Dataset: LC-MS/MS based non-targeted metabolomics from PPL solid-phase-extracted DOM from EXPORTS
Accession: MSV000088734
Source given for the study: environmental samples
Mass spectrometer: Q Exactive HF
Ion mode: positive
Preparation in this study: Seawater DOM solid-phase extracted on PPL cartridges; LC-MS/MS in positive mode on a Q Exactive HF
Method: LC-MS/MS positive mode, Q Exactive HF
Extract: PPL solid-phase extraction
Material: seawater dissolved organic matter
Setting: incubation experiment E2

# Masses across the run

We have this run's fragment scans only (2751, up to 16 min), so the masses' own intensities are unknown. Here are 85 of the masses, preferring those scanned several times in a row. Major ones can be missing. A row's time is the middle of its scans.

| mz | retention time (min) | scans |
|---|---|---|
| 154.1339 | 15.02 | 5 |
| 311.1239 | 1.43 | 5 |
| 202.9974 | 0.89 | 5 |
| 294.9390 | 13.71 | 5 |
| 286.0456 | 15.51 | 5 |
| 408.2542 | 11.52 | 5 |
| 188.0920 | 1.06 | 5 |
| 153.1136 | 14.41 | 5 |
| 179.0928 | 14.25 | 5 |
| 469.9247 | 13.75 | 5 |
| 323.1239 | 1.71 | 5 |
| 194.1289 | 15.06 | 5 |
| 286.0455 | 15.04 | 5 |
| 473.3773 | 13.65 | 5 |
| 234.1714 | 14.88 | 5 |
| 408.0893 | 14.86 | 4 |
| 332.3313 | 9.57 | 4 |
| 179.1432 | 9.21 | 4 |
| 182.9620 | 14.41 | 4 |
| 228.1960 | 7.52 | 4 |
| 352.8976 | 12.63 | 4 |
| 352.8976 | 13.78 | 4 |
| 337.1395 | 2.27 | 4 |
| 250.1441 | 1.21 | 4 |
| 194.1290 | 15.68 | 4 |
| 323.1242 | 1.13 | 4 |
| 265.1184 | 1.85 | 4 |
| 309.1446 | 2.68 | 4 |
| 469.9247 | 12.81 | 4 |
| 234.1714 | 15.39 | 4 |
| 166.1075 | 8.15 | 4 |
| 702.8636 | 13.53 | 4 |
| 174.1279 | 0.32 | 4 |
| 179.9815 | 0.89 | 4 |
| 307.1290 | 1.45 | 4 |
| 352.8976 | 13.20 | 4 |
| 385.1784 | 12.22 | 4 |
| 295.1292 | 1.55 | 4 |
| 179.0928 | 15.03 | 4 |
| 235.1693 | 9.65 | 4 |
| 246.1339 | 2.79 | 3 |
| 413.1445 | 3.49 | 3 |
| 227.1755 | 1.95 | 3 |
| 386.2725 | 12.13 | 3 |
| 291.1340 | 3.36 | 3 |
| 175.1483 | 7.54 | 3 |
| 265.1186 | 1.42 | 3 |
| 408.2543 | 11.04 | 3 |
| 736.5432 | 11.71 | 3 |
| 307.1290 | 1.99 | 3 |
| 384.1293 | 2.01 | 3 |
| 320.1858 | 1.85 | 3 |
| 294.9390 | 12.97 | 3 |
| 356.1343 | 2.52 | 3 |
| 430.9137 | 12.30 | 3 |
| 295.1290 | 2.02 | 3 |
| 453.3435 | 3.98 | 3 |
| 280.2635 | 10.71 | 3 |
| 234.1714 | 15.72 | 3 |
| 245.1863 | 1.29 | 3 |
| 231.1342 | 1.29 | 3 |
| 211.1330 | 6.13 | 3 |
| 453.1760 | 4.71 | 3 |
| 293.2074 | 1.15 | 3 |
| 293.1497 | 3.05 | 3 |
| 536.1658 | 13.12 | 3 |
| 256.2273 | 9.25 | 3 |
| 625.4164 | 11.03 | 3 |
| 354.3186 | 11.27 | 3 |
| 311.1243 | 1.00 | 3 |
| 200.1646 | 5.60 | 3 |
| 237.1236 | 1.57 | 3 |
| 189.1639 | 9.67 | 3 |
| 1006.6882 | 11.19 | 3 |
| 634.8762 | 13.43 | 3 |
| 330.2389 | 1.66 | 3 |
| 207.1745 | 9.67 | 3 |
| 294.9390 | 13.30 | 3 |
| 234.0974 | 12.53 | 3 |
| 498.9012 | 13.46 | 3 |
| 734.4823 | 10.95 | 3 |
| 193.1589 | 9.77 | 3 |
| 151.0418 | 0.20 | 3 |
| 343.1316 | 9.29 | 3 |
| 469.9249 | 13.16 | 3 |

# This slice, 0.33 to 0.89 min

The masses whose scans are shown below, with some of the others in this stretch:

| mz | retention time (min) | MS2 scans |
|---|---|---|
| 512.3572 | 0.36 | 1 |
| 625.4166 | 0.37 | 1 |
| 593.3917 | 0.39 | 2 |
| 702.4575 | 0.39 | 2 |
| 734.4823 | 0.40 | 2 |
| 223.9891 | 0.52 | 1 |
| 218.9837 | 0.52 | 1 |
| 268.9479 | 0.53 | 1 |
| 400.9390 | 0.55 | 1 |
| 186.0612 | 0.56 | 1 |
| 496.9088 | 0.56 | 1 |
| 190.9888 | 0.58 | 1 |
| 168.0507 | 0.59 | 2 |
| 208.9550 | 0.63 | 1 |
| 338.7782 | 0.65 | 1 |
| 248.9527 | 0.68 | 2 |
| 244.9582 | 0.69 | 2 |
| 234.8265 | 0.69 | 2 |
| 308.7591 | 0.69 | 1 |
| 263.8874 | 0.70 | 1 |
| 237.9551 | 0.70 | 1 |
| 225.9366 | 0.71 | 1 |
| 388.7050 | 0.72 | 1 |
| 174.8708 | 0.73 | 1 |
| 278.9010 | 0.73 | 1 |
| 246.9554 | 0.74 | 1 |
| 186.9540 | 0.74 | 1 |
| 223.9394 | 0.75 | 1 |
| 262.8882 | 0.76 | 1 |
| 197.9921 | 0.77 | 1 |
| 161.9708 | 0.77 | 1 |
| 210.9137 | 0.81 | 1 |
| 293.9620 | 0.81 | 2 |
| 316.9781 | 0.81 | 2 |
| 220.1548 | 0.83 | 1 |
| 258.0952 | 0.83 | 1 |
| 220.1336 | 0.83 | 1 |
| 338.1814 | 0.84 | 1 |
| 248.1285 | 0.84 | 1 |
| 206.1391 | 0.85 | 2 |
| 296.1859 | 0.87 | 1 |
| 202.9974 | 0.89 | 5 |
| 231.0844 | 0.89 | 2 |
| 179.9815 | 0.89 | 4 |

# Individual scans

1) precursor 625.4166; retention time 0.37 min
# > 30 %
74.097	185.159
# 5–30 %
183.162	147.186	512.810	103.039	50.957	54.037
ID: Small ions: 103.039 C4H7O3+, 74.097 C4H12N+. Formula: undetermined. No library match.

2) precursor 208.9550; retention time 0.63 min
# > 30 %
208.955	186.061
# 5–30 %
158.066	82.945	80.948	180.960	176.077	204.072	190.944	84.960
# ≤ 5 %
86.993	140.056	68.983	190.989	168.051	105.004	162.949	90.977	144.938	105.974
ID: Losses from the precursor: H2O to 190.944, CO to 180.960. Formula: undetermined. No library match.

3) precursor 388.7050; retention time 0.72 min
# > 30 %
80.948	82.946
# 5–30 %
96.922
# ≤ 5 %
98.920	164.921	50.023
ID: Likely inorganic or metal-containing ion.

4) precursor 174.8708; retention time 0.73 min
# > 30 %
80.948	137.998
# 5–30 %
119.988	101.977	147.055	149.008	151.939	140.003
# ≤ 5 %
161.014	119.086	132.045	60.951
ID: Likely inorganic or metal-containing ion.

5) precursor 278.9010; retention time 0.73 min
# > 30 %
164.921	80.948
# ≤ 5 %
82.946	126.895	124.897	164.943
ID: Likely inorganic or metal-containing ion.

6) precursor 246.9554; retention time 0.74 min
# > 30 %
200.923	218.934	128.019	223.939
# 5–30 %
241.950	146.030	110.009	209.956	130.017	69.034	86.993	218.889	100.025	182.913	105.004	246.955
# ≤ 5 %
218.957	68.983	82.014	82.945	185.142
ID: Likely inorganic or metal-containing ion.

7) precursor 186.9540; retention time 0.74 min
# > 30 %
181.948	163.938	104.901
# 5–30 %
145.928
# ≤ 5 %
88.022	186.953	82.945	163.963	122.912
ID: Likely inorganic or metal-containing ion.

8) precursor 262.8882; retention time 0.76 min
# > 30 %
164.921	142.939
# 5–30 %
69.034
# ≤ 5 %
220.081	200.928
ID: Likely inorganic or metal-containing ion.

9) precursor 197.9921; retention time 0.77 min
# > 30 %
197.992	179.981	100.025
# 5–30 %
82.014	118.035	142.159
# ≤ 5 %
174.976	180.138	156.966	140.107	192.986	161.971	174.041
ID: Losses from the precursor: H2O to 179.981, SO3 to 118.035. Formula: undetermined. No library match.

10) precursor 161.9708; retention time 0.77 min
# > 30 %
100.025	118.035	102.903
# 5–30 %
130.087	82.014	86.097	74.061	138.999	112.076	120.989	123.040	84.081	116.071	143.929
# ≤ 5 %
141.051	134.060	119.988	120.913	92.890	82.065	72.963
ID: Losses from the precursor: SO3 to 82.014. Formula: undetermined. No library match.

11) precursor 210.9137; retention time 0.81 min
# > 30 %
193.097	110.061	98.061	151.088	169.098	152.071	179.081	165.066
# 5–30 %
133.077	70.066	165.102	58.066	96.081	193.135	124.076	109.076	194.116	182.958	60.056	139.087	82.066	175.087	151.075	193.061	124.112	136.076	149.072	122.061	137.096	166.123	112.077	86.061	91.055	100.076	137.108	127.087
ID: Formula: undetermined. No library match.

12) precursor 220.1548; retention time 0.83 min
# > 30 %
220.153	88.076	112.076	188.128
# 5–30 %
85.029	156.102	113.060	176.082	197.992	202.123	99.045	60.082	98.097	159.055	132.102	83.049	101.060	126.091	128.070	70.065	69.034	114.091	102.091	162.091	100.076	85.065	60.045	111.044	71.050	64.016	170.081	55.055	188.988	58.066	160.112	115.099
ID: Likely formula C10H21NO4 ([M+H]+, ion C10H22NO4+).
Fragment ions: m/z 220.153 C10H22NO4+ (precursor); m/z 188.128 C9H18NO3+ (CH4O lost); m/z 156.102 C8H14NO2+; m/z 132.102 C6H14NO2+ (C4H8O2 lost); m/z 126.091 C7H12NO+; m/z 114.091 C6H12NO+; m/z 113.060 C6H9O2+; m/z 112.076 C6H10NO+; m/z 111.044 C6H7O2+; m/z 102.091 C5H12NO+; m/z 101.060 C5H9O2+; m/z 100.076 C5H10NO+; m/z 99.045 C5H7O2+; m/z 98.097 C6H12N+; m/z 88.076 C4H10NO+; m/z 85.065 C5H9O+; m/z 85.029 C4H5O2+; m/z 83.049 C5H7O+; m/z 71.050 C4H7O+; m/z 70.065 C4H8N+; m/z 69.034 C4H5O+; m/z 60.082 C3H10N+; m/z 60.045 C2H6NO+; m/z 58.066 C3H8N+; m/z 55.055 C4H7+

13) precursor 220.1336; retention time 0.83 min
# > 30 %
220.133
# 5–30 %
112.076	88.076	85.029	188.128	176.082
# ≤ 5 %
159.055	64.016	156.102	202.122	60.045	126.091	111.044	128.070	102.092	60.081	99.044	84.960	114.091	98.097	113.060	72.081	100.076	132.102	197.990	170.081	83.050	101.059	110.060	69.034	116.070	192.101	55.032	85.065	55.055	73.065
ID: Best ion formula, uncertain: C13H18NO2+.
Fragment ions: m/z 220.133 C13H18NO2+ (precursor); m/z 202.122 C13H16NO+ (H2O lost); m/z 156.102 C8H14NO2+ (C5H4 lost); m/z 132.102 C6H14NO2+ (C7H4 lost); m/z 128.070 C6H10NO2+ (C7H8 lost); m/z 126.091 C7H12NO+ (C6H6O lost); m/z 116.070 C5H10NO2+; m/z 114.091 C6H12NO+; m/z 113.060 C6H9O2+; m/z 112.076 C6H10NO+; m/z 111.044 C6H7O2+; m/z 110.060 C6H8NO+; m/z 102.092 C5H12NO+; m/z 101.059 C5H9O2+; m/z 100.076 C5H10NO+; m/z 99.044 C5H7O2+; m/z 98.097 C6H12N+; m/z 88.076 C4H10NO+; m/z 85.065 C5H9O+; m/z 85.029 C4H5O2+; m/z 83.050 C5H7O+; m/z 73.065 C4H9O+; m/z 72.081 C4H10N+; m/z 69.034 C4H5O+; m/z 60.081 C3H10N+; m/z 60.045 C2H6NO+; m/z 55.055 C4H7+

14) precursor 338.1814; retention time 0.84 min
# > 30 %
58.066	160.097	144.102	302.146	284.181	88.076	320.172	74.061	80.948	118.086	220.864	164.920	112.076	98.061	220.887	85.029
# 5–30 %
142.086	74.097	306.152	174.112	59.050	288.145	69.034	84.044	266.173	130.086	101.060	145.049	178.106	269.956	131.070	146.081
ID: Best ion formula, uncertain: C14H28NO8+.
Fragment ions: m/z 320.172 C14H26NO7+ (H2O lost); m/z 288.145 C13H22NO6+; m/z 160.097 C7H14NO3+; m/z 146.081 C6H12NO3+; m/z 144.102 C7H14NO2+; m/z 131.070 C6H11O3+; m/z 130.086 C6H12NO2+; m/z 118.086 C5H12NO2+; m/z 112.076 C6H10NO+; m/z 101.060 C5H9O2+; m/z 98.061 C5H8NO+; m/z 88.076 C4H10NO+; m/z 85.029 C4H5O2+; m/z 84.044 C4H6NO+; m/z 74.097 C4H12N+; m/z 74.061 C3H8NO+; m/z 69.034 C4H5O+; m/z 59.050 C3H7O+; m/z 58.066 C3H8N+

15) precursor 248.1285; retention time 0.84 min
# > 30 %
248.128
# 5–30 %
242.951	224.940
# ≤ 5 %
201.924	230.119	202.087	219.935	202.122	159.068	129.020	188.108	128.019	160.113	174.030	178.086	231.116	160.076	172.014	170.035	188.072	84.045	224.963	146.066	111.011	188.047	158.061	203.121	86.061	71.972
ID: Best ion formula, uncertain: C14H18NO3+. A better scan would help confirm this.

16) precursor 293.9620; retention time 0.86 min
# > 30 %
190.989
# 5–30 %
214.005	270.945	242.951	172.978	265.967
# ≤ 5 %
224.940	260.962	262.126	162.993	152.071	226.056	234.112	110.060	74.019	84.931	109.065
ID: Likely inorganic or metal-containing ion.

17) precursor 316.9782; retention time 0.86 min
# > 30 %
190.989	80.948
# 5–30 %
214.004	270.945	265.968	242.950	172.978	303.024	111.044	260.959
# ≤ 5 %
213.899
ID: Likely inorganic or metal-containing ion.

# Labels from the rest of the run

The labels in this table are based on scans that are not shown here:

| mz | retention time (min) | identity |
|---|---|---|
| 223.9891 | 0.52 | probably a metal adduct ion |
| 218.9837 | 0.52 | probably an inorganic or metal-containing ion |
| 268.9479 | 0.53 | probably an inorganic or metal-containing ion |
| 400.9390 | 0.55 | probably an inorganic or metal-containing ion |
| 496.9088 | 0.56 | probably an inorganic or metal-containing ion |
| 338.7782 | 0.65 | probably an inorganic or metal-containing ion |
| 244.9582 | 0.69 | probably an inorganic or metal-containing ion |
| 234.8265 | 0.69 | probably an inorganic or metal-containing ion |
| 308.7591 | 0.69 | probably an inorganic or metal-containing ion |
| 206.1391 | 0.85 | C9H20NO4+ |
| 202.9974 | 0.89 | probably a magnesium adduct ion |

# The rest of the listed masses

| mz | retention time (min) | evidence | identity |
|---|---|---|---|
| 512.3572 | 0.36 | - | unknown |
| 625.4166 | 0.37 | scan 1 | unknown |
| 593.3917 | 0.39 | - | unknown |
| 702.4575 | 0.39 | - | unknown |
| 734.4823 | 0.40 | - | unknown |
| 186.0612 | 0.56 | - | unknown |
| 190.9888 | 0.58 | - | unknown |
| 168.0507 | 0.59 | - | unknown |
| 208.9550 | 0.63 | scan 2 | unknown |
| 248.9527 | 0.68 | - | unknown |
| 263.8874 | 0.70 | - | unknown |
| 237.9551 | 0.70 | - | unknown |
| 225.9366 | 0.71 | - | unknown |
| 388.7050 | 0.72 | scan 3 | probably an inorganic or metal-containing ion |
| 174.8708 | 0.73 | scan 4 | probably an inorganic or metal-containing ion |
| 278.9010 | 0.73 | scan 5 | probably an inorganic or metal-containing ion |
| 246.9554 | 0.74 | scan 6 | probably an inorganic or metal-containing ion |
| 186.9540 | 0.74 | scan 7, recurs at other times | probably an inorganic or metal-containing ion (perhaps background, or a peak's tail) |
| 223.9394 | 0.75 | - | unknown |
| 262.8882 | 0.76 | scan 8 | probably an inorganic or metal-containing ion |
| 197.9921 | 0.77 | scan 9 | unknown |
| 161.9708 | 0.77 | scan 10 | unknown |
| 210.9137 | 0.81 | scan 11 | unknown |
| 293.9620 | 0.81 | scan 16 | probably an inorganic or metal-containing ion |
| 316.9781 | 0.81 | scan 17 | probably an inorganic or metal-containing ion |
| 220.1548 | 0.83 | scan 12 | probably C10H21NO4 [M+H]+ |
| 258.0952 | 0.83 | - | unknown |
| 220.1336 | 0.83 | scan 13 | tentatively C13H18NO2+ |
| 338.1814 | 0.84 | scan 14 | tentatively C14H28NO8+ |
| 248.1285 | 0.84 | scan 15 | tentatively C14H18NO3+ |
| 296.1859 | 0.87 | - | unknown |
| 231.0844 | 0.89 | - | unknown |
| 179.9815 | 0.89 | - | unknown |